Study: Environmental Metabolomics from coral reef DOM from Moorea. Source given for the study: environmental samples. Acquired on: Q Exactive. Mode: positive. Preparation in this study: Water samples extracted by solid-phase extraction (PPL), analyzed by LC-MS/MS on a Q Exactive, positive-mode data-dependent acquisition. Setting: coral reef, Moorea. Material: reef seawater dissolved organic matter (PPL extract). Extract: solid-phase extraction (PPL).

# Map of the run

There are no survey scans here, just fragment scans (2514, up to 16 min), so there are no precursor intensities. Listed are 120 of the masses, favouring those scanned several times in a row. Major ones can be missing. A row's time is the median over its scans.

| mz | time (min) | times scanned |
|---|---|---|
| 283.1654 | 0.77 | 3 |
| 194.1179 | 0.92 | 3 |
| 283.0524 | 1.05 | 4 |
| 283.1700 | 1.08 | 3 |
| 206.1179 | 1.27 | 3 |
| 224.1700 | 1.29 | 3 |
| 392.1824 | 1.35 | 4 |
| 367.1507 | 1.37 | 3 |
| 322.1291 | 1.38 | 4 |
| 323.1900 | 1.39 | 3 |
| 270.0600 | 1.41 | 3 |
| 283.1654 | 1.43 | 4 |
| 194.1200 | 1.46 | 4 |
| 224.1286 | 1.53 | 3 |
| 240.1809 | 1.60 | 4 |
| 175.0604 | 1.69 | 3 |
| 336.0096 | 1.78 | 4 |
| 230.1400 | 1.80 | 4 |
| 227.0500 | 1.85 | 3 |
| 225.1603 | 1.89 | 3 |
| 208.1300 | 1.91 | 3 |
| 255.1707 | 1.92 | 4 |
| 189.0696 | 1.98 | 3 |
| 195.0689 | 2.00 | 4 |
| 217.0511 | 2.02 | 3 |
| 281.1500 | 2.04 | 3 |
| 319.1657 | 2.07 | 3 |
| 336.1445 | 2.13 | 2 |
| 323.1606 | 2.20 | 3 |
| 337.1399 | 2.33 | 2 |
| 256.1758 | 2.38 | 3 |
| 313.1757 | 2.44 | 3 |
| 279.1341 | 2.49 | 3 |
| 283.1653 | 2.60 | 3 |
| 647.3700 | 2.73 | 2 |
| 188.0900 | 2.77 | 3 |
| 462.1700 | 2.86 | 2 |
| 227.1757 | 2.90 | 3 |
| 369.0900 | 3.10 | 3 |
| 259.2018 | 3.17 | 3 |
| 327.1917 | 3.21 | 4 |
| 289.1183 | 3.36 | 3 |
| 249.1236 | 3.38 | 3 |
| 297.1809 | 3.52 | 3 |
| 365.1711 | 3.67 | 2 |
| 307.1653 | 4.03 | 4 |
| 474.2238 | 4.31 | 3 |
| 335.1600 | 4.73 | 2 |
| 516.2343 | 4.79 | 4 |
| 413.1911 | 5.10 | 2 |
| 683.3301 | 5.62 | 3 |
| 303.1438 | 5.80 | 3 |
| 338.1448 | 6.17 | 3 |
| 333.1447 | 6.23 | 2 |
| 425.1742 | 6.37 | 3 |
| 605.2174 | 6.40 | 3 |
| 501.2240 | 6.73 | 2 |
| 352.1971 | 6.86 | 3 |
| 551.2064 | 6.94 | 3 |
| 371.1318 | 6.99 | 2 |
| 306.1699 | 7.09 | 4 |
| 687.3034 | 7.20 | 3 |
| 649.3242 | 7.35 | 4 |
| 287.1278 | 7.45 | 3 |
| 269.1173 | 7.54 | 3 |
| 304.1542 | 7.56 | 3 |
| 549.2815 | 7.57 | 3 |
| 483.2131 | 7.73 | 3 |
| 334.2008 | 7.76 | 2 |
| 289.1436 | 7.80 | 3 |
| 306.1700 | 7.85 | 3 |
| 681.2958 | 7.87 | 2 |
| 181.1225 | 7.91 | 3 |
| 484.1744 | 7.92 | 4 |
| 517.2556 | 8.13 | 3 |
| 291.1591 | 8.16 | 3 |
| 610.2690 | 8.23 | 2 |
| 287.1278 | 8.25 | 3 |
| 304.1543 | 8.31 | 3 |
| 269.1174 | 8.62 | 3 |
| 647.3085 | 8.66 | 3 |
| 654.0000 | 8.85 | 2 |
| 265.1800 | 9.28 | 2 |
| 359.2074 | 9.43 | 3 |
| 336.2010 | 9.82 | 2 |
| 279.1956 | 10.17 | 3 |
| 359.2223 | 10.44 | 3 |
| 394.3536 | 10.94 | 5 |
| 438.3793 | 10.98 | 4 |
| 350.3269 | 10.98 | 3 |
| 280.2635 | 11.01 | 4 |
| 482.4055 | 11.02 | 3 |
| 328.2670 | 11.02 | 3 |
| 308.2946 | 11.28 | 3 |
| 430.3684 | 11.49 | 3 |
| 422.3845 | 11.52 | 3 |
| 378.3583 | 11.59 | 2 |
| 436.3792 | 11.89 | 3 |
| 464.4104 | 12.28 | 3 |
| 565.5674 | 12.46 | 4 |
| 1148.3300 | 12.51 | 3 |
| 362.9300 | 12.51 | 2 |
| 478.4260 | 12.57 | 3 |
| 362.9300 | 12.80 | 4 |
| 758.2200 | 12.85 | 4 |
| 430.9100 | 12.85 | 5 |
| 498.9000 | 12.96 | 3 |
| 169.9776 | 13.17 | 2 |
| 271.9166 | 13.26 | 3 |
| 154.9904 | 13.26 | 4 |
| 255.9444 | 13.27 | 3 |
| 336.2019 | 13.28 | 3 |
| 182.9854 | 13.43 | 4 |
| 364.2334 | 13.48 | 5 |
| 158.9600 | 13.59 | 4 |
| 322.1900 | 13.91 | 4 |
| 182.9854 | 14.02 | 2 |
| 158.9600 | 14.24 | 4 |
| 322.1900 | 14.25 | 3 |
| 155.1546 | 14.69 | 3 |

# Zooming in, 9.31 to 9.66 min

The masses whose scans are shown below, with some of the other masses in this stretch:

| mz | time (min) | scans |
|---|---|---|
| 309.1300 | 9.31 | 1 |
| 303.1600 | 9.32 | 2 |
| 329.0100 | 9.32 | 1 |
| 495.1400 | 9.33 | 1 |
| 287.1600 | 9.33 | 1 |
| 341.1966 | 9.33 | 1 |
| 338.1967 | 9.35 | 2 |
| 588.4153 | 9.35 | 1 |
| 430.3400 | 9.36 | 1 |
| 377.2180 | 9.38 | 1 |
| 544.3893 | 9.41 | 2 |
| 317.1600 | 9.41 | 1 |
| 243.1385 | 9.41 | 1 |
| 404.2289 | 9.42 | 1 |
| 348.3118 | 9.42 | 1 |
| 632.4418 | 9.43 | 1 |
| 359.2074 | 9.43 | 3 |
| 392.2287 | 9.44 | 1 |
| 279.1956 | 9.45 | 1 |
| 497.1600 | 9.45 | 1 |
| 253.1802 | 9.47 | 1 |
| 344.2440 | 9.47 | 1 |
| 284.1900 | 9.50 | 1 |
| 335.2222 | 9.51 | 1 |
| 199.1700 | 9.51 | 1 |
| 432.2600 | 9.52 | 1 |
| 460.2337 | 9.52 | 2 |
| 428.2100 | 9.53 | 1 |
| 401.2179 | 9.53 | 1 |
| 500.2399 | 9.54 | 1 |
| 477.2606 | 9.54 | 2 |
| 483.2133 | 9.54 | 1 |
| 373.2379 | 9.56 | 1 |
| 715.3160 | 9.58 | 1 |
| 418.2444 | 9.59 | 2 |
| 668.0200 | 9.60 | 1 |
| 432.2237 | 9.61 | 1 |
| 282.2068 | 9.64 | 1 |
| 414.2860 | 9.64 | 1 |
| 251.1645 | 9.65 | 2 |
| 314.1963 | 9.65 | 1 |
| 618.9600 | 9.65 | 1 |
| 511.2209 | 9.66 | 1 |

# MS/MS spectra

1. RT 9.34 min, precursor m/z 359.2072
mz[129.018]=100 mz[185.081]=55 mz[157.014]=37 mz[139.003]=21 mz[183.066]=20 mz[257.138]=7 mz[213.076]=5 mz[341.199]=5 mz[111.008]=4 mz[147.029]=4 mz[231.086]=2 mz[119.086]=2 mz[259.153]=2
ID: Composition C18H31O7+; not identified further. Likely class: Carboxylic acids and derivatives.
Peaks: 111.008 C5H3O3+; 129.018 C5H5O4+; 157.014 C6H5O5+; 183.066 C9H11O4+; 185.081 C9H13O4+; 213.076 C10H13O5+; 257.138 C13H21O5+

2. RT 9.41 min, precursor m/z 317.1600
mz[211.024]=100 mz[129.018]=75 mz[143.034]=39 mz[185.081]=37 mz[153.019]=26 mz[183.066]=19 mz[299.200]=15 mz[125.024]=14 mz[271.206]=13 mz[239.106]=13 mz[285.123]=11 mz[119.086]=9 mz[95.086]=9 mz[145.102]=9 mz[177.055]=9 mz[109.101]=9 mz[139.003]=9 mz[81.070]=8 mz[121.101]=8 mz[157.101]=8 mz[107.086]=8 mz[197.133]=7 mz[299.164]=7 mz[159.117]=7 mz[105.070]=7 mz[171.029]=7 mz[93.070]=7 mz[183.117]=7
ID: Best ion formula, uncertain: C15H25O7+. This spectrum alone may not be enough to confirm it.
Peaks: 81.070 C6H9+; 93.070 C7H9+; 95.086 C7H11+; 105.070 C8H9+; 107.086 C8H11+; 109.101 C8H13+; 119.086 C9H11+; 121.101 C9H13+; 125.024 C6H5O3+; 129.018 C5H5O4+; 143.034 C6H7O4+; 145.102 C11H13+; 153.019 C7H5O4+; 157.101 C12H13+; 159.117 C12H15+; 171.029 C7H7O5+; 183.066 C9H11O4+; 183.117 C14H15+; 185.081 C9H13O4+

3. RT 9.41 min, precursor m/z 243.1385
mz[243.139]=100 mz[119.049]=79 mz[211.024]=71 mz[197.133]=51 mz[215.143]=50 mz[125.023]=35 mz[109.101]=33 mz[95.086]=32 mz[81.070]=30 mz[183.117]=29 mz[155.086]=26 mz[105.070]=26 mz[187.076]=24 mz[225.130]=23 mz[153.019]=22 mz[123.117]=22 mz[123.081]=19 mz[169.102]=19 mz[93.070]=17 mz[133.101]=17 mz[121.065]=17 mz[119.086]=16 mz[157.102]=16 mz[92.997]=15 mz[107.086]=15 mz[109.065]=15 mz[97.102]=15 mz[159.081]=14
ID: Composition C16H19O2+; not identified further.
Peaks: 81.070 C6H9+; 93.070 C7H9+; 95.086 C7H11+; 97.102 C7H13+; 105.070 C8H9+; 107.086 C8H11+; 109.065 C7H9O+; 109.101 C8H13+; 119.049 C8H7O+; 119.086 C9H11+; 121.065 C8H9O+; 123.081 C8H11O+; 123.117 C9H15+; 133.101 C10H13+; 155.086 C12H11+; 157.102 C12H13+; 159.081 C11H11O+; 169.102 C13H13+; 183.117 C14H15+; 187.076 C12H11O2+; 197.133 C15H17+; 215.143 C15H19O+; 243.139 C16H19O2+ precursor

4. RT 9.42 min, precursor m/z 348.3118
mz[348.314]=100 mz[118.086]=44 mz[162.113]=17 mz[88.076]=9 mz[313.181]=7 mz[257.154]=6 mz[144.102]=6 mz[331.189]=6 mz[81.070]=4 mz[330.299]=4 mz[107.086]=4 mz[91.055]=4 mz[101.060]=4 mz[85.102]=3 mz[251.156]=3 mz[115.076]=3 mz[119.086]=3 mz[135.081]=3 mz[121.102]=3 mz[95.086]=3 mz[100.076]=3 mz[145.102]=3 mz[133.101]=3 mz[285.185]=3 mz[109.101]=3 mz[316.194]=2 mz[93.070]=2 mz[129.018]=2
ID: Candidate ion formulas, none certain: C19H42NO4+, score 0.87. If C19H42NO4+: peaks explained: 330.299 C19H40NO3+, 162.113 C7H16NO3+, 145.102 C11H13+, 144.102 C7H14NO2+, 135.081 C9H11O+, 133.101 C10H13+, 121.102 C9H13+, 119.086 C9H11+, 118.086 C5H12NO2+, 115.076 C6H11O2+, 109.101 C8H13+, 107.086 C8H11+, 101.060 C5H9O2+, 100.076 C5H10NO+, 95.086 C7H11+, 93.070 C7H9+, 91.055 C7H7+, 88.076 C4H10NO+, 85.102 C6H13+, 81.070 C6H9+.

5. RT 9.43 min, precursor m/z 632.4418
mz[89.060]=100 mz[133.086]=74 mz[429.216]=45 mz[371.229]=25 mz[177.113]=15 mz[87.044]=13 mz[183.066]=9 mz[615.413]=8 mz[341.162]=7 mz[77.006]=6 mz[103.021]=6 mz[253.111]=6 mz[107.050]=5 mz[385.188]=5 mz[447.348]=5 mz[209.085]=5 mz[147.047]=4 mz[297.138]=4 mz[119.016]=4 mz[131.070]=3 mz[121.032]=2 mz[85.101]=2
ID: Low-mass fragments fit 133.086 C6H13O3+, 107.050 C7H7O+, 89.060 C4H9O2+, 87.044 C4H7O2+.

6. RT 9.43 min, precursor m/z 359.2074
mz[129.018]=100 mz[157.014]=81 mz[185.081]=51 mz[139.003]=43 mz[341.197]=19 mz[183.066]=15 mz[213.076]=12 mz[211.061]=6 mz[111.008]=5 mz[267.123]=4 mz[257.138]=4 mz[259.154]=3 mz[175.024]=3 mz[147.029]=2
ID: Ion C18H31O7+, likely [M+H]+ of C18H30O7; structure open. This scan alone may not settle the call.
Peaks: 111.008 C5H3O3+; 129.018 C5H5O4+; 157.014 C6H5O5+; 183.066 C9H11O4+; 185.081 C9H13O4+; 213.076 C10H13O5+; 341.197 C18H29O6+

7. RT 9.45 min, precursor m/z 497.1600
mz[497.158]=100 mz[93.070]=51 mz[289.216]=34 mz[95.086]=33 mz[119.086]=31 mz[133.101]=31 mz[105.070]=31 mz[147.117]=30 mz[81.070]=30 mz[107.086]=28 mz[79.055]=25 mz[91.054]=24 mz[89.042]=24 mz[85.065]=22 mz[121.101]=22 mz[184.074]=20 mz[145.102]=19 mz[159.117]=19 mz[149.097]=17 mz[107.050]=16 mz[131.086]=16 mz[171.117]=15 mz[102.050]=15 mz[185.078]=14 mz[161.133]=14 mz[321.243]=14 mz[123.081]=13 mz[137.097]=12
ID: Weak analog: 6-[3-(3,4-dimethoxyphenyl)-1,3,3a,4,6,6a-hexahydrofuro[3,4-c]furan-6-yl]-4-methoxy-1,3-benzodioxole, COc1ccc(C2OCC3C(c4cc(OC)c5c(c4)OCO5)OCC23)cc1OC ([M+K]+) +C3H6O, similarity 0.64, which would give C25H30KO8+. Low-mass fragments fit 171.117 C13H15+, 159.117 C12H15+, 149.097 C10H13O+, 147.117 C11H15+, 145.102 C11H13+, 137.097 C9H13O+, 133.101 C10H13+, 131.086 C10H11+, 123.081 C8H11O+, 121.101 C9H13+, 119.086 C9H11+, 107.086 C8H11+, 107.050 C7H7O+, 105.070 C8H9+, 95.086 C7H11+, 93.070 C7H9+, 91.054 C7H7+, 85.065 C5H9O+, 81.070 C6H9+, 79.055 C6H7+.

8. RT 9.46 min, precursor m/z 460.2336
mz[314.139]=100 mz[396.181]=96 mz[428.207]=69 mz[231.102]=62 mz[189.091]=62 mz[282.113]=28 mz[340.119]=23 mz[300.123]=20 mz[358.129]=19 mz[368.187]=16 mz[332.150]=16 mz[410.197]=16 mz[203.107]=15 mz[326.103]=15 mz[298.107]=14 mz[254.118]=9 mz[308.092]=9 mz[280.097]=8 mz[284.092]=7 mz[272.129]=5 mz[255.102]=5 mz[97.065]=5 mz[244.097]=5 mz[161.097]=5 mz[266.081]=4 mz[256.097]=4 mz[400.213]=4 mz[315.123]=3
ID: Ion C25H34NO7+, likely [M+H]+ of C25H33NO7; structure open.
Peaks: 97.065 C6H9O+; 161.097 C11H13O+; 189.091 C12H13O2+; 203.107 C13H15O2+; 231.102 C14H15O3+; 244.097 C14H14NO3+; 254.118 C16H16NO2+; 255.102 C16H15O3+; 256.097 C15H14NO3+; 272.129 C16H18NO3+; 282.113 C17H16NO3+; 284.092 C16H14NO4+; 298.107 C17H16NO4+; 300.123 C17H18NO4+; 314.139 C18H20NO4+; 332.150 C18H22NO5+; 358.129 C19H20NO6+; 368.187 C22H26NO4+; 396.181 C23H26NO5+; 410.197 C24H28NO5+; 428.207 C24H30NO6+

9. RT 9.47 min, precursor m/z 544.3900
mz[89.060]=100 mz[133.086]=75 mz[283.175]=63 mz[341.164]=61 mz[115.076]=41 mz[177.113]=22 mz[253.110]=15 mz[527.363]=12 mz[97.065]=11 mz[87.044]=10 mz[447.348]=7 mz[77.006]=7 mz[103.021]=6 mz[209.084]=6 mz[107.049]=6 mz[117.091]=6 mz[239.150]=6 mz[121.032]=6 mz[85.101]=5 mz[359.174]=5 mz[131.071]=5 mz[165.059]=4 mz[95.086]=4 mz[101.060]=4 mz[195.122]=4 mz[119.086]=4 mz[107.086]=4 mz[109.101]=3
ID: Losses from the precursor: NH3 to 527.363. Low-mass fragments fit 133.086 C6H13O3+, 117.091 C6H13O2+, 115.076 C6H11O2+, 107.049 C7H7O+, 97.065 C6H9O+, 89.060 C4H9O2+, 87.044 C4H7O2+.

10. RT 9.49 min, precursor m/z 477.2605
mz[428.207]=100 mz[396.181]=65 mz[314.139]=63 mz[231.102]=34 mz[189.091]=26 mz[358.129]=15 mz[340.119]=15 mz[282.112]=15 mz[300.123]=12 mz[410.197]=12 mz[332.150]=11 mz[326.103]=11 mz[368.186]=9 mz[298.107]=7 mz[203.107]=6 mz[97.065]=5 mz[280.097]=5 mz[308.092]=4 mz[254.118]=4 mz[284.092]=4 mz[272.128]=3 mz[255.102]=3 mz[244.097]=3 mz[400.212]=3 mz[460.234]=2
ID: Appears at about the same time as scan 8, and together they fit one molecule, C25H33NO7, as [M+H]+ there and [M+NH4]+ here. So this ion is probably C25H37N2O7+.
Peaks: 97.065 C6H9O+; 189.091 C12H13O2+; 203.107 C13H15O2+; 231.102 C14H15O3+; 254.118 C16H16NO2+; 300.123 C17H18NO4+; 314.139 C18H20NO4+; 332.150 C18H22NO5+; 368.186 C22H26NO4+; 396.181 C23H26NO5+; 410.197 C24H28NO5+; 428.207 C24H30NO6+

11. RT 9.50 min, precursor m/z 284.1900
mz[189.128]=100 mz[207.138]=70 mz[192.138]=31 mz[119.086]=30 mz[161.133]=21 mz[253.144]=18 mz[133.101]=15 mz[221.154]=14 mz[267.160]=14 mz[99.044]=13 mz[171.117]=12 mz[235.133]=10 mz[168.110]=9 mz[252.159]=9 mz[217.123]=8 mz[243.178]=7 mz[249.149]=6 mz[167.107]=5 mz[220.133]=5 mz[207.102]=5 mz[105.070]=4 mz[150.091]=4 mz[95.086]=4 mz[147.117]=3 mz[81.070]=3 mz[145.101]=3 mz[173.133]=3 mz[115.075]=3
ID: Low-mass fragments fit 161.133 C12H17+, 133.101 C10H13+, 119.086 C9H11+.

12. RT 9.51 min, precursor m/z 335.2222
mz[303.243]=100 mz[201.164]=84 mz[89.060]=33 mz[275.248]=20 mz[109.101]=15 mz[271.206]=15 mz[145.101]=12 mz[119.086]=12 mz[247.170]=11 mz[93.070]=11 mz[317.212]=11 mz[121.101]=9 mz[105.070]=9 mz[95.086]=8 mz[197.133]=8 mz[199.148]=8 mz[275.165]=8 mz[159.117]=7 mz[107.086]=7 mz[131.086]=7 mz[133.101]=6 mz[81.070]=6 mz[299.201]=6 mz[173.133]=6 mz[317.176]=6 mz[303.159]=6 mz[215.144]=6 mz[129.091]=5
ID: Ion C20H31O4+, likely [M+H]+ of C20H30O4; structure open.
Peaks: 81.070 C6H9+; 93.070 C7H9+; 95.086 C7H11+; 105.070 C8H9+; 107.086 C8H11+; 109.101 C8H13+; 119.086 C9H11+; 121.101 C9H13+; 129.091 C7H13O2+; 131.086 C10H11+; 133.101 C10H13+; 145.101 C11H13+; 159.117 C12H15+; 173.133 C13H17+; 199.148 C15H19+; 201.164 C15H21+; 215.144 C15H19O+; 247.170 C16H23O2+; 271.206 C19H27O+; 275.165 C17H23O3+; 299.201 C20H27O2+; 317.212 C20H29O3+

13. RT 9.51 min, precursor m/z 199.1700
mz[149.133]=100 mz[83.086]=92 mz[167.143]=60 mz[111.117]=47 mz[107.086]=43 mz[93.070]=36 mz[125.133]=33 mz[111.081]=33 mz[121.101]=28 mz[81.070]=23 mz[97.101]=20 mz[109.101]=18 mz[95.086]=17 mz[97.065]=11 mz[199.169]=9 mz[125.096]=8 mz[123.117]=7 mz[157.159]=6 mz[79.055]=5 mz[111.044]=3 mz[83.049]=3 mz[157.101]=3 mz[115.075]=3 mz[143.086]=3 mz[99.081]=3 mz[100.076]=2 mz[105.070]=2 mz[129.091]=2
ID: Composition C12H23O2+; not identified further.
Peaks: 79.055 C6H7+; 81.070 C6H9+; 83.086 C6H11+; 93.070 C7H9+; 95.086 C7H11+; 97.065 C6H9O+; 97.101 C7H13+; 107.086 C8H11+; 109.101 C8H13+; 111.081 C7H11O+; 111.117 C8H15+; 121.101 C9H13+; 123.117 C9H15+; 125.096 C8H13O+; 125.133 C9H17+; 149.133 C11H17+; 157.159 C10H21O+; 167.143 C11H19O+; 199.169 C12H23O2+ precursor

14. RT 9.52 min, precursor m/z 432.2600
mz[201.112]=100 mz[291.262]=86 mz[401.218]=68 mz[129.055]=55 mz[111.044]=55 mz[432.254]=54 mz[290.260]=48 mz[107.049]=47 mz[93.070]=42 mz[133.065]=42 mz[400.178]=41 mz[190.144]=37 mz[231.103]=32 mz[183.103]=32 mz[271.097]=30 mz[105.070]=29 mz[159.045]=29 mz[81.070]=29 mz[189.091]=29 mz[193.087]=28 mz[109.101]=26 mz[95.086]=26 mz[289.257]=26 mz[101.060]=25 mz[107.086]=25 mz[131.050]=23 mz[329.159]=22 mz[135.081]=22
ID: Losses from the precursor: CH5N to 401.218. Low-mass fragments fit 135.081 C9H11O+, 129.055 C6H9O3+, 111.044 C6H7O2+, 109.101 C8H13+, 107.086 C8H11+, 107.049 C7H7O+, 105.070 C8H9+, 101.060 C5H9O2+, 95.086 C7H11+, 93.070 C7H9+, 81.070 C6H9+.

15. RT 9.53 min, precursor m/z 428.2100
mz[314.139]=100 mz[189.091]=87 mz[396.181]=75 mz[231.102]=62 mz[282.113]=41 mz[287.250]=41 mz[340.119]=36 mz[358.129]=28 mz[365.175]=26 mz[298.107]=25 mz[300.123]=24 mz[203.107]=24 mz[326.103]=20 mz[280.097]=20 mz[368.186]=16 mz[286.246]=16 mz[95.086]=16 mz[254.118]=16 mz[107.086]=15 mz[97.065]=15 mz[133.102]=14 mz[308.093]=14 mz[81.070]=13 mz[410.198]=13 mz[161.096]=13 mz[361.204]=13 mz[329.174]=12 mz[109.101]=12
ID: Low-mass fragments fit 133.102 C10H13+, 109.101 C8H13+, 107.086 C8H11+, 97.065 C6H9O+, 95.086 C7H11+, 81.070 C6H9+.

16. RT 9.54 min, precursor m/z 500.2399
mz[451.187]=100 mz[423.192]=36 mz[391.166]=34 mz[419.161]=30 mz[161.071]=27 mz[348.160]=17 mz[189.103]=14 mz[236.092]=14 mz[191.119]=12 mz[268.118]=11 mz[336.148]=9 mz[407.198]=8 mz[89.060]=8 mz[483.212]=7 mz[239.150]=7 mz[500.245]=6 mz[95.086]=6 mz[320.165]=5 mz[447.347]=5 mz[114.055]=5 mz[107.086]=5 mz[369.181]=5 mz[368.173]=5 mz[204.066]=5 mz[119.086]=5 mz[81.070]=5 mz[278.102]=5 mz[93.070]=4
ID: Ion C26H34N3O7+, likely [M+NH4]+ of C26H30N2O7; structure open.
Peaks: 81.070 C6H9+; 93.070 C7H9+; 95.086 C7H11+; 107.086 C8H11+; 114.055 C5H8NO2+; 119.086 C9H11+; 161.071 C9H9N2O+; 189.103 C11H13N2O+; 191.119 C11H15N2O+; 204.066 C11H10NO3+; 236.092 C12H14NO4+; 239.150 C10H23O6+; 268.118 C13H18NO5+; 278.102 C14H16NO5+; 320.165 C21H22NO2+; 348.160 C22H22NO3+; 369.181 C21H25N2O4+; 391.166 C23H23N2O4+; 407.198 C24H27N2O4+; 419.161 C24H23N2O5+; 423.192 C24H27N2O5+; 451.187 C25H27N2O6+; 483.212 C26H31N2O7+; 500.245 C26H34N3O7+ precursor

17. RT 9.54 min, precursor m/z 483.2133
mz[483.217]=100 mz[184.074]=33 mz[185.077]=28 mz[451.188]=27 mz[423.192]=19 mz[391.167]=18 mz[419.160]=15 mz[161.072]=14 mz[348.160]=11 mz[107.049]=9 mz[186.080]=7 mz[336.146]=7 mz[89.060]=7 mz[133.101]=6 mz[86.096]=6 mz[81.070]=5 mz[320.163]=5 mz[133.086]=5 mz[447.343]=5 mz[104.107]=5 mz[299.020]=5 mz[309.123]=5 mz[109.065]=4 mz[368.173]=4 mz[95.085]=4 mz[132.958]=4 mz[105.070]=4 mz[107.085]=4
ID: Comes out with scan 16, and together they fit one molecule, C26H30N2O7, as [M+NH4]+ there and [M+H]+ here. Going by this scan only: Candidate ion formulas, none certain: C26H31N2O7+, score 0.77. If C26H31N2O7+: assigned product ions: 451.188 C25H27N2O6+, 423.192 C24H27N2O5+, 419.160 C24H23N2O5+, 391.167 C23H23N2O4+, 348.160 C22H22NO3+, 336.146 C17H22NO6+, 309.123 C18H17N2O3+, 185.077 C4H13N2O6+, 161.072 C9H9N2O+, 133.101 C10H13+, 109.065 C7H9O+, 107.085 C8H11+, 107.049 C7H7O+, 105.070 C8H9+, 104.107 C5H14NO+, 95.085 C7H11+, 86.096 C5H12N+, 81.070 C6H9+. Losses from the precursor: CH4O to 451.188, C2H4O2 to 423.192.

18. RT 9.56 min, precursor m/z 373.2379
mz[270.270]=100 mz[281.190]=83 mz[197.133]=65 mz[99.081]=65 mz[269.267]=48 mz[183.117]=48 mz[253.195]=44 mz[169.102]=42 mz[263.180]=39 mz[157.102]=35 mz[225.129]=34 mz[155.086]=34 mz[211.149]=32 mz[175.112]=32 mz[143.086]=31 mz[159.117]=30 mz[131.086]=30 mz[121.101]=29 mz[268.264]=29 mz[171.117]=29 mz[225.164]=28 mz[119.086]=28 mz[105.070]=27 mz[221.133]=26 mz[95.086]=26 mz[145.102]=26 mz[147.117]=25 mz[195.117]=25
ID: Best ion formula, uncertain: C23H33O4+.
Peaks: 95.086 C7H11+; 99.081 C6H11O+; 105.070 C8H9+; 119.086 C9H11+; 121.101 C9H13+; 131.086 C10H11+; 143.086 C11H11+; 145.102 C11H13+; 147.117 C11H15+; 155.086 C12H11+; 157.102 C12H13+; 159.117 C12H15+; 169.102 C13H13+; 171.117 C13H15+; 175.112 C12H15O+; 183.117 C14H15+; 195.117 C15H15+; 197.133 C15H17+; 211.149 C16H19+; 225.129 C16H17O+; 225.164 C17H21+; 253.195 C19H25+; 263.180 C20H23+; 281.190 C20H25O+

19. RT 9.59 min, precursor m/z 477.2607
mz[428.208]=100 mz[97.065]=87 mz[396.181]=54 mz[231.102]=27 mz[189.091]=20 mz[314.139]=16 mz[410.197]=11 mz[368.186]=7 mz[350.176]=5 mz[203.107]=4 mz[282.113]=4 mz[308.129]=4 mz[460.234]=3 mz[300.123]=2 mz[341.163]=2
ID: Elutes with scan 8, and the two masses fit one molecule, C25H33NO7, as [M+H]+ there and [M+NH4]+ here. So this ion is probably C25H37N2O7+.
Peaks: 97.065 C6H9O+; 189.091 C12H13O2+; 231.102 C14H15O3+; 314.139 C18H20NO4+; 350.176 C22H24NO3+; 368.186 C22H26NO4+; 396.181 C23H26NO5+; 410.197 C24H28NO5+; 428.208 C24H30NO6+

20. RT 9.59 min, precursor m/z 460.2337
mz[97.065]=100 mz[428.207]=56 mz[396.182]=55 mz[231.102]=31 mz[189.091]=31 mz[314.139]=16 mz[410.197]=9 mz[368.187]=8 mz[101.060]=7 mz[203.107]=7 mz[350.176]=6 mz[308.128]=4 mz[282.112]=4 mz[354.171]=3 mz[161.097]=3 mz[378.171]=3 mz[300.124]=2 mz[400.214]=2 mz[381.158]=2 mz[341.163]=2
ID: Ion C25H34NO7+, likely [M+H]+ of C25H33NO7; structure open.
Peaks: 97.065 C6H9O+; 101.060 C5H9O2+; 189.091 C12H13O2+; 203.107 C13H15O2+; 231.102 C14H15O3+; 314.139 C18H20NO4+; 350.176 C22H24NO3+; 368.187 C22H26NO4+; 396.182 C23H26NO5+; 410.197 C24H28NO5+; 428.207 C24H30NO6+

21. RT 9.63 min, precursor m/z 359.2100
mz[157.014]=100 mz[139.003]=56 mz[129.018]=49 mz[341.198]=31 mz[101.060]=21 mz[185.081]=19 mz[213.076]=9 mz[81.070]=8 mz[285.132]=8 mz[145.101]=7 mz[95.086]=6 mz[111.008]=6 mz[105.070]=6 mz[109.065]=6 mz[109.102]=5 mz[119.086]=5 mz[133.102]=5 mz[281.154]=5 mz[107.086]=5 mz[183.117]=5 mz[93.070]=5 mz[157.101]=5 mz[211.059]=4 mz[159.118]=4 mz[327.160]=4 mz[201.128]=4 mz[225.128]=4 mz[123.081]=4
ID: Low-mass fragments fit 157.014 C6H5O5+, 145.101 C11H13+, 133.102 C10H13+, 129.018 C5H5O4+, 119.086 C9H11+, 111.008 C5H3O3+, 109.102 C8H13+, 109.065 C7H9O+, 107.086 C8H11+, 105.070 C8H9+, 101.060 C5H9O2+, 95.086 C7H11+, 81.070 C6H9+.

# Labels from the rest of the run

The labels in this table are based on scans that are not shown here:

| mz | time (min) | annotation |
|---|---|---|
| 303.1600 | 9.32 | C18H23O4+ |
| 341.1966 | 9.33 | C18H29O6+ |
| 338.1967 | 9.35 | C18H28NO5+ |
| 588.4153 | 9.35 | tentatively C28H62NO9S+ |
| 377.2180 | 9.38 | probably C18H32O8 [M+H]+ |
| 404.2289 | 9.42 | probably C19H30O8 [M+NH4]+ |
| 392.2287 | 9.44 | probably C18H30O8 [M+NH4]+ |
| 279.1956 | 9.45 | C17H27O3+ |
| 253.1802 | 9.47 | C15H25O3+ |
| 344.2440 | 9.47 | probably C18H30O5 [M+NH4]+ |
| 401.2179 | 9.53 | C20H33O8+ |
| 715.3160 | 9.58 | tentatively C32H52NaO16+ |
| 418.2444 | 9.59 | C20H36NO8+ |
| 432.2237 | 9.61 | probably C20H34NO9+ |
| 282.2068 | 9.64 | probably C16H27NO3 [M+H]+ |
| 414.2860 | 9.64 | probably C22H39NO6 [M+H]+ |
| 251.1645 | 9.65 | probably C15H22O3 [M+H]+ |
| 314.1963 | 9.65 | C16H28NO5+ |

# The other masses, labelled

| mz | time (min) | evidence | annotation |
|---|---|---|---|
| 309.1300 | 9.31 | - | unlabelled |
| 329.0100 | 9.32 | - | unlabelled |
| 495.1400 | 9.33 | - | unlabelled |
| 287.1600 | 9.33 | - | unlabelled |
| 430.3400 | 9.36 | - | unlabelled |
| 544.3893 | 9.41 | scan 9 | unlabelled |
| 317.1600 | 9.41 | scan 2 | tentatively C15H25O7+ |
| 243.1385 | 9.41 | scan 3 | C16H19O2+ |
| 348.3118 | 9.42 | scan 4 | unlabelled |
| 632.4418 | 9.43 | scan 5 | unlabelled |
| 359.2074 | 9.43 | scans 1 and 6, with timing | probably [M+H-H2O]+ of the molecule that gives 377.2180 (C18H32O8) |
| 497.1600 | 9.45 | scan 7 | unlabelled |
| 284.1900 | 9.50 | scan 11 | unlabelled |
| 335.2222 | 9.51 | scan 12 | probably C20H30O4 [M+H]+ |
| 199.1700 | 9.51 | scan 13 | C12H23O2+ |
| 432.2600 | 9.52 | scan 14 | unlabelled |
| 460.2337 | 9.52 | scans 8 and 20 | probably C25H33NO7 [M+H]+ |
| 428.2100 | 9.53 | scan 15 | unlabelled |
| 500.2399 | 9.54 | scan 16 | probably C26H30N2O7 [M+NH4]+ |
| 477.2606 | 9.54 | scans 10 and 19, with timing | probably [M+NH4]+ of the molecule that gives 460.2337 (C25H33NO7) |
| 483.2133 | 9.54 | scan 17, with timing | probably [M+H]+ of the molecule that gives 500.2399 (C26H30N2O7) |
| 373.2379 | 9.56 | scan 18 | tentatively C23H33O4+ |
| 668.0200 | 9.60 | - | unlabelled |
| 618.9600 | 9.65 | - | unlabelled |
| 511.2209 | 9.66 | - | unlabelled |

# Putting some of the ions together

- At 9.38 min, 2 masses probably come from one molecule, C18H32O8: 377.2180 [M+H]+ and 359.2074 [M+H-H2O]+.
- At 9.52 min, 2 masses probably come from one molecule, C25H33NO7: 460.2337 [M+H]+ and 477.2606 [M+NH4]+.
- At 9.54 min, 2 masses probably come from one molecule, C26H30N2O7: 500.2399 [M+NH4]+ and 483.2133 [M+H]+.